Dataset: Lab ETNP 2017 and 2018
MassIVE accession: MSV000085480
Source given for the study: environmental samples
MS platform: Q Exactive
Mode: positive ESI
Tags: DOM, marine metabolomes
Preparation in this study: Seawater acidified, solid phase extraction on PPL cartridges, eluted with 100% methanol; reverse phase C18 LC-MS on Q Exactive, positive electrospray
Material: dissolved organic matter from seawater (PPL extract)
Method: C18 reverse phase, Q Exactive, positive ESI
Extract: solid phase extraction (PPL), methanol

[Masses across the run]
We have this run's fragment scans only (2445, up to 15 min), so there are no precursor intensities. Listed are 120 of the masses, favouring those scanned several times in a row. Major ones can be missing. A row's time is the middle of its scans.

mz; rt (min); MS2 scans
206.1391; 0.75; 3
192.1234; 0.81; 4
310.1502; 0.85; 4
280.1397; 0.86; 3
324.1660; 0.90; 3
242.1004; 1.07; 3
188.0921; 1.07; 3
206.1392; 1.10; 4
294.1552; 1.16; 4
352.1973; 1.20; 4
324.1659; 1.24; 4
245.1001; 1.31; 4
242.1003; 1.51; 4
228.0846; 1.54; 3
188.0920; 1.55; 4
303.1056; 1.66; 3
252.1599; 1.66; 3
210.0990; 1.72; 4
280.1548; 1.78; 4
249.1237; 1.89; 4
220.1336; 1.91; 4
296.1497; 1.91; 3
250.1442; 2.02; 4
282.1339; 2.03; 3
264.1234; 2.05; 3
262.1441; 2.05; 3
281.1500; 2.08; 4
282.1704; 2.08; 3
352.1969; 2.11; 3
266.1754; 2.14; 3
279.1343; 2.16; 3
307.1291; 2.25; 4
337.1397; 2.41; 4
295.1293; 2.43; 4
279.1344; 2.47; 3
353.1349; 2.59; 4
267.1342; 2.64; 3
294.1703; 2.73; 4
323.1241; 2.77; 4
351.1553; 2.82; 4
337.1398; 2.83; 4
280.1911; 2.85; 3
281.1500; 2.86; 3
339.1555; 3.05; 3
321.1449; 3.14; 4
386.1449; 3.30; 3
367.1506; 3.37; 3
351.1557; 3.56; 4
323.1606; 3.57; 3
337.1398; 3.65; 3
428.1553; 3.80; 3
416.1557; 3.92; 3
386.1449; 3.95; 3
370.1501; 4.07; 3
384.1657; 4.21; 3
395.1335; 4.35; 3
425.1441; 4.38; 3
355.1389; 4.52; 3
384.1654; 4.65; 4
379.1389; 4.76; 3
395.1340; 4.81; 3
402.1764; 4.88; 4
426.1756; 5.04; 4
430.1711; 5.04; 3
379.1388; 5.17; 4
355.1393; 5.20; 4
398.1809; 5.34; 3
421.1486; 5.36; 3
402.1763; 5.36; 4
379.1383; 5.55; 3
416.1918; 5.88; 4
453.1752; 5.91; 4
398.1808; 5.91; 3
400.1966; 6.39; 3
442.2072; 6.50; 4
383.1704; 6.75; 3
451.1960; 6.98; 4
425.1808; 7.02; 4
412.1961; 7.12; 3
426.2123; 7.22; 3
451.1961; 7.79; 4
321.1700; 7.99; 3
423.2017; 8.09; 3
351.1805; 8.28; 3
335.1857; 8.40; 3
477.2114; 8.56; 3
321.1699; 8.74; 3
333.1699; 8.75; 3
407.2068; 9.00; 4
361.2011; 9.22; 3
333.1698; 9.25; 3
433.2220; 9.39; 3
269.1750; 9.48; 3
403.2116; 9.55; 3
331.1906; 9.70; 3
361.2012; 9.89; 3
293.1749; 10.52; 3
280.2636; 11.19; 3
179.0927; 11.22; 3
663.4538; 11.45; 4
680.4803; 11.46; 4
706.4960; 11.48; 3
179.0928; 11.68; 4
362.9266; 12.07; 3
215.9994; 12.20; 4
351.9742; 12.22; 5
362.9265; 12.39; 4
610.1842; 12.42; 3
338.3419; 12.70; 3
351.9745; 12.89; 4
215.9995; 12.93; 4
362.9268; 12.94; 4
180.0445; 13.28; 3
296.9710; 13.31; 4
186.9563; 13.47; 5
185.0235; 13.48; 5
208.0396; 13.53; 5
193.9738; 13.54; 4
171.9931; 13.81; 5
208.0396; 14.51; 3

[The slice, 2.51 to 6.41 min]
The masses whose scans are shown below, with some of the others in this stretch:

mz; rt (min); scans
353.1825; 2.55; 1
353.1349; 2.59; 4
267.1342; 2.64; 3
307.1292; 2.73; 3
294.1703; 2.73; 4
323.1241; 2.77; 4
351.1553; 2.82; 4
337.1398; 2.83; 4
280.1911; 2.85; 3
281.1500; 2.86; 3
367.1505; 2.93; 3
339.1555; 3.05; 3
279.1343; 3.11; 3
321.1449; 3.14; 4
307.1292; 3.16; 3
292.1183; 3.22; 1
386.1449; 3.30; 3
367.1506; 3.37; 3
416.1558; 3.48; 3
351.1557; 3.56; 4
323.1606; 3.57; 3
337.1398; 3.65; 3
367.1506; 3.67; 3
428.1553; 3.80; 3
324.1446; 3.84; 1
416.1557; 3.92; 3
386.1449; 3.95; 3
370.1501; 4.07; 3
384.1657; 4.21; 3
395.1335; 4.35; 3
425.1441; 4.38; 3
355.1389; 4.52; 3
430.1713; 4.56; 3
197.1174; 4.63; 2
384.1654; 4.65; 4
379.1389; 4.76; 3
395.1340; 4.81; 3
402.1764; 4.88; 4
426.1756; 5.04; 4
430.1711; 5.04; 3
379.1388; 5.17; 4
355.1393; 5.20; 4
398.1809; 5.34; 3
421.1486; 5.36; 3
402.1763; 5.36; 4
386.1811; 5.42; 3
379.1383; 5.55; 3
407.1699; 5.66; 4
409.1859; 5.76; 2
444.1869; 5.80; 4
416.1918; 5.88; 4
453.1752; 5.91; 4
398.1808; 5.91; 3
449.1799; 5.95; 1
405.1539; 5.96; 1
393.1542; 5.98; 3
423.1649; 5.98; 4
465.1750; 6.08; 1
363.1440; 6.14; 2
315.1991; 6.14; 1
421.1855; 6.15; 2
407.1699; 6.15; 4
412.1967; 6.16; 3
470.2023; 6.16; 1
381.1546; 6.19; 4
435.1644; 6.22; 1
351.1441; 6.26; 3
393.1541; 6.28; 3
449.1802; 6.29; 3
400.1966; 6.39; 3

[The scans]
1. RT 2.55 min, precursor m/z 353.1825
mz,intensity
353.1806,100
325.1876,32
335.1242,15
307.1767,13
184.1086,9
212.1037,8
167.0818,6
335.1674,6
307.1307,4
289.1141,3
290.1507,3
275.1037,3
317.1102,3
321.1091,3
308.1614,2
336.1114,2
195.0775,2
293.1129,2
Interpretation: Ion formula C16H25N4O5+; adduct and structure open. Confidence 1.00.
Peak formulas, by exact mass: 167.0818 = C8H11N2O2+; 184.1086 = C8H14N3O2+; 195.0775 = C9H11N2O3+; 212.1037 = C9H14N3O3+; 275.1037 = C14H15N2O4+; 290.1507 = C15H20N3O3+ loss of CH5NO2; 293.1129 = C14H17N2O5+ loss of C2H8N2; 307.1767 = C15H23N4O3+ loss of CH2O2; 308.1614 = C15H22N3O4+ loss of CH3NO; 325.1876 = C15H25N4O4+ loss of CO; 353.1806 = C16H25N4O5+ precursor

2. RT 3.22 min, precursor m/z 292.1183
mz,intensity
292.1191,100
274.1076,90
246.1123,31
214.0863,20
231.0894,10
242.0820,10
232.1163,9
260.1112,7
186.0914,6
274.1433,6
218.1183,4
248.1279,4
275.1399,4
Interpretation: Ion formula C15H18NO5+; adduct and structure open. Confidence 1.00.
Peak formulas, by exact mass: 186.0914 = C12H12NO+; 214.0863 = C13H12NO2+ loss of C2H6O3; 218.1183 = C13H16NO2+ loss of C2H2O3; 231.0894 = C13H13NO3+•; 242.0820 = C14H12NO3+; 246.1123 = C14H16NO3+ loss of CH2O2; 248.1279 = C14H18NO3+ loss of CO2; 274.1076 = C15H16NO4+ loss of H2O; 292.1191 = C15H18NO5+ precursor

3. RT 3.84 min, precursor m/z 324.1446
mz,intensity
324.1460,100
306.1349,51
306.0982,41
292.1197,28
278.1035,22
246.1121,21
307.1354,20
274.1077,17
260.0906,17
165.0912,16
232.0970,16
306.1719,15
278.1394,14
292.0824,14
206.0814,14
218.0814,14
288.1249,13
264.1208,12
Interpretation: Likely formula C16H21NO6 ([M+H]+, ion C16H22NO6+). Confidence 0.79.
Peak formulas, by exact mass: 165.0912 = C10H13O2+; 206.0814 = C11H12NO3+; 218.0814 = C12H12NO3+; 232.0970 = C13H14NO3+ loss of C3H8O3; 246.1121 = C14H16NO3+ loss of C2H6O3; 274.1077 = C15H16NO4+; 278.1035 = C14H16NO5+ loss of C2H6O; 278.1394 = C15H20NO4+ loss of CH2O2; 306.1349 = C16H20NO5+ loss of H2O; 324.1460 = C16H22NO6+ precursor

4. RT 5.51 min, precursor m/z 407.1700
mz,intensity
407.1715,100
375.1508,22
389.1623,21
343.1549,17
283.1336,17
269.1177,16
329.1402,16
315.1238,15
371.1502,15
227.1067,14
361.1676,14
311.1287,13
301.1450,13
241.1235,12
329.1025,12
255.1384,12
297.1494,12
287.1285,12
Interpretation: Likely formula C21H26O8 ([M+H]+, ion C21H27O8+). Confidence 0.86.
Peak formulas, by exact mass: 227.1067 = C15H15O2+; 241.1235 = C16H17O2+; 255.1384 = C17H19O2+; 269.1177 = C17H17O3+; 283.1336 = C18H19O3+; 287.1285 = C17H19O4+; 297.1494 = C19H21O3+; 311.1287 = C19H19O4+; 315.1238 = C18H19O5+ loss of C3H8O3; 329.1025 = C18H17O6+; 343.1549 = C20H23O5+ loss of CH2O2 + H2O; 371.1502 = C21H23O6+ loss of 2 H2O; 407.1715 = C21H27O8+ precursor
Ranked candidates for C21H26O8 [M+H]+: Ailantinol A, COC(=O)C(C)C1CC(=O)OC2CC3C(C)=CC(=O)C(O)C3(C)C3C(=O)OCC213: 11%; not listed: 89%

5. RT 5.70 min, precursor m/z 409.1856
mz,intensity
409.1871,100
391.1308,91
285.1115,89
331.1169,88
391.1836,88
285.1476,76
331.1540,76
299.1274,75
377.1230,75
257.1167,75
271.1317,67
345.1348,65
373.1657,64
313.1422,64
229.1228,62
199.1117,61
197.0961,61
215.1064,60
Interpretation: Likely formula C21H28O8 ([M+H]+, ion C21H29O8+). Confidence 0.92.
Peak formulas, by exact mass: 197.0961 = C14H13O+; 199.1117 = C14H15O+; 215.1064 = C14H15O2+; 229.1228 = C15H17O2+; 257.1167 = C16H17O3+; 299.1274 = C18H19O4+; 331.1540 = C19H23O5+ loss of C2H6O3; 345.1348 = C19H21O6+; 373.1657 = C21H25O6+ loss of 2 H2O; 409.1871 = C21H29O8+ precursor

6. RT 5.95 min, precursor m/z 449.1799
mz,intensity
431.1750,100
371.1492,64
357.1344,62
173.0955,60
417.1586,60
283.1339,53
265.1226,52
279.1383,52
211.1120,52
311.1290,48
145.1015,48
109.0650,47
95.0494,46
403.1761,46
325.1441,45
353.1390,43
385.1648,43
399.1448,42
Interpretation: Ion formula C23H29O9+; adduct and structure open. This scan alone may not settle the call. Confidence 0.94.
Peak formulas, by exact mass: 95.0494 = C6H7O+; 109.0650 = C7H9O+; 145.1015 = C11H13+; 173.0955 = C12H13O+; 211.1120 = C15H15O+; 265.1226 = C18H17O2+; 279.1383 = C19H19O2+; 283.1339 = C18H19O3+; 311.1290 = C19H19O4+; 325.1441 = C20H21O4+; 353.1390 = C21H21O5+; 357.1344 = C20H21O6+ loss of C3H8O3; 371.1492 = C21H23O6+ loss of C2H6O3; 385.1648 = C22H25O6+ loss of CH2O2 + H2O; 399.1448 = C22H23O7+; 403.1761 = C22H27O7+ loss of CH2O2

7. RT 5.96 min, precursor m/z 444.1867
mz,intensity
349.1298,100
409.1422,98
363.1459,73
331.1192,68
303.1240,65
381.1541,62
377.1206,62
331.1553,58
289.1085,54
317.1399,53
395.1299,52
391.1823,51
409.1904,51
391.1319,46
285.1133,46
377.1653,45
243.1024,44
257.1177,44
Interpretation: Likely formula C20H26O10 ([M+NH4]+, ion C20H30NO10+).

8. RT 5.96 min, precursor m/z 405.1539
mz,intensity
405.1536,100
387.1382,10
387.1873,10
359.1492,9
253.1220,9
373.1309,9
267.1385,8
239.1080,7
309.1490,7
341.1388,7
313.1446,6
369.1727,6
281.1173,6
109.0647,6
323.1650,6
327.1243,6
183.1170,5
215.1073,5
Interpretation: Best ion formula, uncertain: C21H25O8+. This scan alone may not settle the call. Confidence 0.84.
Peak formulas, by exact mass: 109.0647 = C7H9O+; 183.1170 = C14H15+; 215.1073 = C14H15O2+; 253.1220 = C17H17O2+; 267.1385 = C18H19O2+; 281.1173 = C18H17O3+; 309.1490 = C20H21O3+ loss of CH4O5; 313.1446 = C19H21O4+ loss of C2H4O4; 341.1388 = C20H21O5+ loss of CH2O2 + H2O; 359.1492 = C20H23O6+ loss of CH2O2; 405.1536 = C21H25O8+ precursor

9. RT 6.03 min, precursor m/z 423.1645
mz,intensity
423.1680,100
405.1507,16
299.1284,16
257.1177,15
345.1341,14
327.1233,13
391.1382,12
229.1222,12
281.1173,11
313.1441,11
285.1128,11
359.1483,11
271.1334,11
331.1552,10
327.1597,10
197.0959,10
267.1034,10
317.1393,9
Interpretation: Likely formula C21H26O9 ([M+H]+, ion C21H27O9+). Confidence 0.85.
Peak formulas, by exact mass: 197.0959 = C14H13O+; 229.1222 = C15H17O2+; 257.1177 = C16H17O3+; 271.1334 = C17H19O3+; 281.1173 = C18H17O3+; 285.1128 = C17H17O4+; 299.1284 = C18H19O4+; 313.1441 = C19H21O4+; 317.1393 = C18H21O5+; 327.1233 = C19H19O5+; 327.1597 = C20H23O4+ loss of CH4O5; 331.1552 = C19H23O5+ loss of C2H4O4; 345.1341 = C19H21O6+ loss of C2H6O3; 359.1483 = C20H23O6+ loss of CH2O2 + H2O; 391.1382 = C20H23O8+ loss of CH4O; 423.1680 = C21H27O9+ precursor

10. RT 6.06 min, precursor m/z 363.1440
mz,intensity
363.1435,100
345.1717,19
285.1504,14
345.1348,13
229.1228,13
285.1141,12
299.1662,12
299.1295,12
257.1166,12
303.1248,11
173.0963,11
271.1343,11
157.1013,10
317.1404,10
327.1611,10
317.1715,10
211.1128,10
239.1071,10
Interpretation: Likely formula C19H22O7 ([M+H]+, ion C19H23O7+). Confidence 0.82.
Peak formulas, by exact mass: 157.1013 = C12H13+; 173.0963 = C12H13O+; 211.1128 = C15H15O+; 229.1228 = C15H17O2+; 239.1071 = C16H15O2+; 257.1166 = C16H17O3+; 345.1348 = C19H21O6+ loss of H2O; 363.1435 = C19H23O7+ precursor

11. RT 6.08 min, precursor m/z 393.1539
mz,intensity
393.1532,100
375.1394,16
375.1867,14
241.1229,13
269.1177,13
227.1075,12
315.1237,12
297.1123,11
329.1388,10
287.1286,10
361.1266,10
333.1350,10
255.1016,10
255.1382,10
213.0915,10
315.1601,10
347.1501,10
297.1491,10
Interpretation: Ion formula C20H25O8+; adduct and structure open. This scan alone may not settle the call. Confidence 0.96.
Peak formulas, by exact mass: 213.0915 = C14H13O2+; 227.1075 = C15H15O2+; 241.1229 = C16H17O2+; 255.1016 = C16H15O3+; 255.1382 = C17H19O2+; 269.1177 = C17H17O3+; 287.1286 = C17H19O4+; 297.1123 = C18H17O4+; 297.1491 = C19H21O3+ loss of CH4O5; 315.1237 = C18H19O5+ loss of C2H6O3; 315.1601 = C19H23O4+ loss of CH2O4; 329.1388 = C19H21O5+ loss of CH2O2 + H2O; 347.1501 = C19H23O6+ loss of CH2O2; 393.1532 = C20H25O8+ precursor

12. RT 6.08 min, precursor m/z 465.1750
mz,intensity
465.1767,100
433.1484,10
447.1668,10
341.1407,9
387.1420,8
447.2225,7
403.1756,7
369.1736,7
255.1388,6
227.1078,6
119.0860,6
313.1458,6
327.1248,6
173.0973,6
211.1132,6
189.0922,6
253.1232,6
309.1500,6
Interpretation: Best ion formula, uncertain: C23H29O10+. This scan alone may not settle the call. Confidence 0.83.
Peak formulas, by exact mass: 119.0860 = C9H11+; 173.0973 = C12H13O+; 189.0922 = C12H13O2+; 227.1078 = C15H15O2+; 253.1232 = C17H17O2+; 255.1388 = C17H19O2+; 403.1756 = C22H27O7+ loss of CH2O3; 447.1668 = C23H27O9+ loss of H2O; 465.1767 = C23H29O10+ precursor

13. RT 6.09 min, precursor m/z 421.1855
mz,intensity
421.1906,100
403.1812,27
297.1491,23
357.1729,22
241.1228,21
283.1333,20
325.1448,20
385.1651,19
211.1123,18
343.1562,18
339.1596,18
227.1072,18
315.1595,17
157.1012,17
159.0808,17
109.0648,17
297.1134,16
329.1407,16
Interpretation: Likely formula C22H28O8 ([M+H]+, ion C22H29O8+). Confidence 0.90.
Peak formulas, by exact mass: 109.0648 = C7H9O+; 157.1012 = C12H13+; 159.0808 = C11H11O+; 211.1123 = C15H15O+; 227.1072 = C15H15O2+; 241.1228 = C16H17O2+; 283.1333 = C18H19O3+; 297.1491 = C19H21O3+; 315.1595 = C19H23O4+; 325.1448 = C20H21O4+; 339.1596 = C21H23O4+; 385.1651 = C22H25O6+ loss of 2 H2O; 421.1906 = C22H29O8+ precursor

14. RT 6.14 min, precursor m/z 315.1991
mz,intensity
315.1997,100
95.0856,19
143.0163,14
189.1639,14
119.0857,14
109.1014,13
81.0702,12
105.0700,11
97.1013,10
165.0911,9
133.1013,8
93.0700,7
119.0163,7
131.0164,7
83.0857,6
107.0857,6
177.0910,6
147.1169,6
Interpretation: Low-mass fragments fit 109.1014 C8H13+, 107.0857 C8H11+, 105.0700 C8H9+, 97.1013 C7H13+, 95.0856 C7H11+, 93.0700 C7H9+, 83.0857 C6H11+, 81.0702 C6H9+. Tentative formulas, best first: C17H31O3S+ 0.42. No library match.

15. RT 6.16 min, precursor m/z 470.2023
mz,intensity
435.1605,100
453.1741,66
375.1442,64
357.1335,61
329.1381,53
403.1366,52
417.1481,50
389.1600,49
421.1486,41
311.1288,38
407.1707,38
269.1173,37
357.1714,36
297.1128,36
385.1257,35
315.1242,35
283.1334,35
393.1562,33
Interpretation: Likely formula C22H28O10 ([M+NH4]+, ion C22H32NO10+). Confidence 0.96.
Peak formulas, by exact mass: 311.1288 = C19H19O4+; 329.1381 = C19H21O5+; 357.1335 = C20H21O6+; 375.1442 = C20H23O7+; 389.1600 = C21H25O7+; 393.1562 = C20H25O8+ loss of C2H7NO2; 407.1707 = C21H27O8+ loss of CH5NO2

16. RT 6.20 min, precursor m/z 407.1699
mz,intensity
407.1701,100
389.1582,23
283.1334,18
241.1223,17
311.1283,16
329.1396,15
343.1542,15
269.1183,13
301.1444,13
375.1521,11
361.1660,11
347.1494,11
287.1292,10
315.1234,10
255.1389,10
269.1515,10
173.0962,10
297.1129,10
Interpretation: Likely formula C21H26O8 ([M+H]+, ion C21H27O8+). Confidence 0.74.
Peak formulas, by exact mass: 173.0962 = C12H13O+; 241.1223 = C16H17O2+; 255.1389 = C17H19O2+; 269.1183 = C17H17O3+; 283.1334 = C18H19O3+; 287.1292 = C17H19O4+; 297.1129 = C18H17O4+; 301.1444 = C18H21O4+; 311.1283 = C19H19O4+; 315.1234 = C18H19O5+ loss of C3H8O3; 329.1396 = C19H21O5+ loss of C2H6O3; 343.1542 = C20H23O5+ loss of CH2O2 + H2O; 347.1494 = C19H23O6+ loss of C2H4O2; 361.1660 = C20H25O6+ loss of CH2O2; 407.1701 = C21H27O8+ precursor

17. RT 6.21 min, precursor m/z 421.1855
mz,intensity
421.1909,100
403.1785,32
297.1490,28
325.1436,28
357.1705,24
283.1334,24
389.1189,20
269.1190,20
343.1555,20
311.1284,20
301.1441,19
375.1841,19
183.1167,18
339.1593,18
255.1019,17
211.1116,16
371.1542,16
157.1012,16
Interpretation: Likely formula C22H28O8 ([M+H]+, ion C22H29O8+). Confidence 0.90.
Peak formulas, by exact mass: 157.1012 = C12H13+; 183.1167 = C14H15+; 211.1116 = C15H15O+; 255.1019 = C16H15O3+; 283.1334 = C18H19O3+; 297.1490 = C19H21O3+; 301.1441 = C18H21O4+; 311.1284 = C19H19O4+; 325.1436 = C20H21O4+; 339.1593 = C21H23O4+; 343.1555 = C20H23O5+ loss of C2H6O3; 357.1705 = C21H25O5+ loss of CH2O2 + H2O; 421.1909 = C22H29O8+ precursor

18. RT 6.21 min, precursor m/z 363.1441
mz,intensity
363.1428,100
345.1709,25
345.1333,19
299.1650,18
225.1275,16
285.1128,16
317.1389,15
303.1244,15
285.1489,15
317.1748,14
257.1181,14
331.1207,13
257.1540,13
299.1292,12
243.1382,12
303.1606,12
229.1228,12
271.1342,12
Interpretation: Likely formula C19H22O7 ([M+H]+, ion C19H23O7+). Confidence 0.87.
Peak formulas, by exact mass: 225.1275 = C16H17O+; 229.1228 = C15H17O2+; 243.1382 = C16H19O2+; 257.1181 = C16H17O3+; 257.1540 = C17H21O2+; 271.1342 = C17H19O3+ loss of C2H4O4; 285.1128 = C17H17O4+ loss of C2H6O3; 285.1489 = C18H21O3+ loss of CH2O4; 299.1292 = C18H19O4+ loss of CH2O2 + H2O; 317.1389 = C18H21O5+ loss of CH2O2; 345.1333 = C19H21O6+ loss of H2O; 363.1428 = C19H23O7+ precursor

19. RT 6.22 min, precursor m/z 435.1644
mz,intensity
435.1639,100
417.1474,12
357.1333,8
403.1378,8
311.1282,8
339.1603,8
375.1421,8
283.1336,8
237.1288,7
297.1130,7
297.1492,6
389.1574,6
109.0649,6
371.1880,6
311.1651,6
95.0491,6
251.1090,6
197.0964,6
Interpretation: Elutes with scan 15, and together they fit one molecule, C22H28O10, as [M+NH4]+ there and [M+H-H2O]+ here. Going by this scan only: Reads as metal adduct ion. Confidence 0.58.

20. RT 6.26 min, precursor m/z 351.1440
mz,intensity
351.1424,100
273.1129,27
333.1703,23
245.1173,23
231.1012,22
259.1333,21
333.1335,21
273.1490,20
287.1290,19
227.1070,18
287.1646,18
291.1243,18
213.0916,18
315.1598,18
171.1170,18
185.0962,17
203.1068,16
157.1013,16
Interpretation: Likely formula C18H22O7 ([M+H]+, ion C18H23O7+). Confidence 0.89.
Peak formulas, by exact mass: 157.1013 = C12H13+; 171.1170 = C13H15+; 185.0962 = C13H13O+; 203.1068 = C13H15O2+; 213.0916 = C14H13O2+; 227.1070 = C15H15O2+; 231.1012 = C14H15O3+; 245.1173 = C15H17O3+; 259.1333 = C16H19O3+ loss of C2H4O4; 273.1129 = C16H17O4+ loss of C2H6O3; 273.1490 = C17H21O3+ loss of CH2O4; 287.1290 = C17H19O4+ loss of CH2O2 + H2O; 333.1335 = C18H21O6+ loss of H2O; 351.1424 = C18H23O7+ precursor

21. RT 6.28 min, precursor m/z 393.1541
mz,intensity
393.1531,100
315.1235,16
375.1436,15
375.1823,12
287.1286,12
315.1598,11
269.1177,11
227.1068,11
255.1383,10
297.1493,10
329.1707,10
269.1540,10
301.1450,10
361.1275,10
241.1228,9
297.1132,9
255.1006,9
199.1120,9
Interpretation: Likely formula C20H24O8 ([M+H]+, ion C20H25O8+). Confidence 0.89.
Peak formulas, by exact mass: 199.1120 = C14H15O+; 227.1068 = C15H15O2+; 241.1228 = C16H17O2+; 255.1383 = C17H19O2+; 269.1177 = C17H17O3+; 269.1540 = C18H21O2+; 287.1286 = C17H19O4+; 297.1132 = C18H17O4+; 297.1493 = C19H21O3+ loss of CH4O5; 315.1235 = C18H19O5+ loss of C2H6O3; 315.1598 = C19H23O4+ loss of CH2O4; 375.1436 = C20H23O7+ loss of H2O; 393.1531 = C20H25O8+ precursor

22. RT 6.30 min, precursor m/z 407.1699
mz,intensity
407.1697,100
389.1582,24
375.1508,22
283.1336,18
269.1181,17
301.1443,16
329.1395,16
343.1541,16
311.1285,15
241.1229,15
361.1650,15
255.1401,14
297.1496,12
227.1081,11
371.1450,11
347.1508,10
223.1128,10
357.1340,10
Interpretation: Likely formula C21H26O8 ([M+H]+, ion C21H27O8+). Confidence 0.83.
Peak formulas, by exact mass: 223.1128 = C16H15O+; 241.1229 = C16H17O2+; 269.1181 = C17H17O3+; 283.1336 = C18H19O3+; 297.1496 = C19H21O3+; 301.1443 = C18H21O4+; 311.1285 = C19H19O4+; 329.1395 = C19H21O5+ loss of C2H6O3; 343.1541 = C20H23O5+ loss of CH2O2 + H2O; 357.1340 = C20H21O6+; 361.1650 = C20H25O6+ loss of CH2O2; 407.1697 = C21H27O8+ precursor

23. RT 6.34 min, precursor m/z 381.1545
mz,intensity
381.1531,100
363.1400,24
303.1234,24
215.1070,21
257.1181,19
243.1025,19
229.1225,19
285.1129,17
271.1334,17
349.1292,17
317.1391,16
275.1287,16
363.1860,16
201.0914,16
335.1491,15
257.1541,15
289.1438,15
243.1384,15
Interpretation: Likely formula C19H24O8 ([M+H]+, ion C19H25O8+). Confidence 0.91.
Peak formulas, by exact mass: 201.0914 = C13H13O2+; 215.1070 = C14H15O2+; 229.1225 = C15H17O2+; 243.1025 = C15H15O3+; 243.1384 = C16H19O2+; 257.1181 = C16H17O3+; 257.1541 = C17H21O2+; 271.1334 = C17H19O3+; 275.1287 = C16H19O4+; 285.1129 = C17H17O4+; 289.1438 = C17H21O4+ loss of C2H4O4; 303.1234 = C17H19O5+ loss of C2H6O3; 317.1391 = C18H21O5+ loss of CH2O2 + H2O; 335.1491 = C18H23O6+ loss of CH2O2; 349.1292 = C18H21O7+ loss of CH4O; 381.1531 = C19H25O8+ precursor

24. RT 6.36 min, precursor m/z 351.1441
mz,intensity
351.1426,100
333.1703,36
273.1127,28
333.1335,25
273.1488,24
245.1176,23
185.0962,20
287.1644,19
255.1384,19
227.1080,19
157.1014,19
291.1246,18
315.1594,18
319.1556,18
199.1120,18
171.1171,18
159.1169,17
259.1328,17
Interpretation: Likely formula C18H22O7 ([M+H]+, ion C18H23O7+). Confidence 0.89.
Peak formulas, by exact mass: 157.1014 = C12H13+; 159.1169 = C12H15+; 171.1171 = C13H15+; 185.0962 = C13H13O+; 199.1120 = C14H15O+; 245.1176 = C15H17O3+; 255.1384 = C17H19O2+ loss of CH4O5; 259.1328 = C16H19O3+ loss of C2H4O4; 273.1127 = C16H17O4+ loss of C2H6O3; 273.1488 = C17H21O3+ loss of CH2O4; 333.1335 = C18H21O6+ loss of H2O; 351.1426 = C18H23O7+ precursor

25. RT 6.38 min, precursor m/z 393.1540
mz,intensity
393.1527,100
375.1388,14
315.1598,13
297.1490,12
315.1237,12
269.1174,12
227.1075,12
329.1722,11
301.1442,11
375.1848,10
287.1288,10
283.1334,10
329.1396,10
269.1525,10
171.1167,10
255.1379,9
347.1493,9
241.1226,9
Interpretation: Likely formula C20H24O8 ([M+H]+, ion C20H25O8+). Confidence 0.85.
Peak formulas, by exact mass: 171.1167 = C13H15+; 227.1075 = C15H15O2+; 241.1226 = C16H17O2+; 255.1379 = C17H19O2+; 269.1174 = C17H17O3+; 283.1334 = C18H19O3+; 287.1288 = C17H19O4+; 297.1490 = C19H21O3+ loss of CH4O5; 301.1442 = C18H21O4+ loss of C2H4O4; 315.1237 = C18H19O5+ loss of C2H6O3; 315.1598 = C19H23O4+ loss of CH2O4; 329.1396 = C19H21O5+ loss of CH2O2 + H2O; 347.1493 = C19H23O6+ loss of CH2O2; 393.1527 = C20H25O8+ precursor

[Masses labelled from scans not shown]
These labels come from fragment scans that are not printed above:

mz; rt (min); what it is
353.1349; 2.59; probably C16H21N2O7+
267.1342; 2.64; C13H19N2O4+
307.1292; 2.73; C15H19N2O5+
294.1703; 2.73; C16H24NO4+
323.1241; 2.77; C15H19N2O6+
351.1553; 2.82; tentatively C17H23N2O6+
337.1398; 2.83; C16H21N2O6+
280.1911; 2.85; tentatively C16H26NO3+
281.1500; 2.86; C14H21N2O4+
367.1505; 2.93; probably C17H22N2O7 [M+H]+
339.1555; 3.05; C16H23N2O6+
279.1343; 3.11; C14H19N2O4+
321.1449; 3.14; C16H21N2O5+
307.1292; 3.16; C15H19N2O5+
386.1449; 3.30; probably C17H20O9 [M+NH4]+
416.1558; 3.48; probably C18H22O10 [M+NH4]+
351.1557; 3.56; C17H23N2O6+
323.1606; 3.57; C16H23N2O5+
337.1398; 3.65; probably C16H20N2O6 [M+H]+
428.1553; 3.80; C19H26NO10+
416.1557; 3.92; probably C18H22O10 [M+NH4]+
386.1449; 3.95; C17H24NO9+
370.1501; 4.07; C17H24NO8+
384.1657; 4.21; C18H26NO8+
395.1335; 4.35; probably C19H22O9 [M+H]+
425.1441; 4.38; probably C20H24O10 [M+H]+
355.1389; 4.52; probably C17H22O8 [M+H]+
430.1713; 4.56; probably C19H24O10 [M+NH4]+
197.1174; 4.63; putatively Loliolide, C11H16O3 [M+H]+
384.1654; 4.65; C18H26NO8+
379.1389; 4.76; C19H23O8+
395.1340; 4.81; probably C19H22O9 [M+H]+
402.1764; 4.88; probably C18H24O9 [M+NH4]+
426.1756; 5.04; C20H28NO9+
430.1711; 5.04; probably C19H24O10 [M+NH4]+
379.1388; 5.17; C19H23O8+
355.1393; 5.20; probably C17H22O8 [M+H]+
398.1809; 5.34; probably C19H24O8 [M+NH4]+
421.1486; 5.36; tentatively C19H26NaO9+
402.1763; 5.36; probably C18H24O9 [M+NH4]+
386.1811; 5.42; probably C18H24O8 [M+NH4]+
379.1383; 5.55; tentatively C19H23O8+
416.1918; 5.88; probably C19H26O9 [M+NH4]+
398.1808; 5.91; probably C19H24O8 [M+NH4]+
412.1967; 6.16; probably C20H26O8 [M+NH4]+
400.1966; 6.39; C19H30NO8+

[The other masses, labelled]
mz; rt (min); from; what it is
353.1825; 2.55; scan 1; C16H25N4O5+
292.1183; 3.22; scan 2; C15H18NO5+
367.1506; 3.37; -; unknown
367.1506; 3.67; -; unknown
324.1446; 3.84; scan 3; probably C16H21NO6 [M+H]+
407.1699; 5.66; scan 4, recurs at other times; probably C21H26O8 [M+H]+ (perhaps background, or a peak's tail)
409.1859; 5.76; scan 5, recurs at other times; probably C21H28O8 [M+H]+ (perhaps background, or a peak's tail)
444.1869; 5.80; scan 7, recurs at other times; probably C20H26O10 [M+NH4]+ (perhaps background, or a peak's tail)
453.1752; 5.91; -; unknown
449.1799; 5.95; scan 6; probably C23H29O9+
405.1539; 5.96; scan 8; tentatively C21H25O8+
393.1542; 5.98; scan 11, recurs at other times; probably C20H25O8+ (perhaps background, or a peak's tail)
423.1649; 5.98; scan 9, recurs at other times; probably C21H26O9 [M+H]+ (perhaps background, or a peak's tail)
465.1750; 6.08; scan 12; tentatively C23H29O10+
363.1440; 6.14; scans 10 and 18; probably C19H22O7 [M+H]+
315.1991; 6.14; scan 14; unknown
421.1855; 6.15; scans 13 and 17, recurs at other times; probably C22H28O8 [M+H]+ (perhaps background, or a peak's tail)
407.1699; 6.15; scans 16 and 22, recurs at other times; probably C21H26O8 [M+H]+ (perhaps background, or a peak's tail)
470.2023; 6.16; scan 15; probably C22H28O10 [M+NH4]+
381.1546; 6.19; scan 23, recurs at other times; probably C19H24O8 [M+H]+ (perhaps background, or a peak's tail)
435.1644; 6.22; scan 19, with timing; probably [M+H-H2O]+ of the molecule that gives 470.2023 (C22H28O10)
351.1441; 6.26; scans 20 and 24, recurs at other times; probably C18H22O7 [M+H]+ (perhaps background, or a peak's tail)
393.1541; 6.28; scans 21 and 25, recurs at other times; probably C20H24O8 [M+H]+ (perhaps background, or a peak's tail)
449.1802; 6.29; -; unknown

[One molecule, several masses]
- At 6.16 min, 2 masses probably come from one molecule, C22H28O10: 470.2023 [M+NH4]+ and 435.1644 [M+H-H2O]+.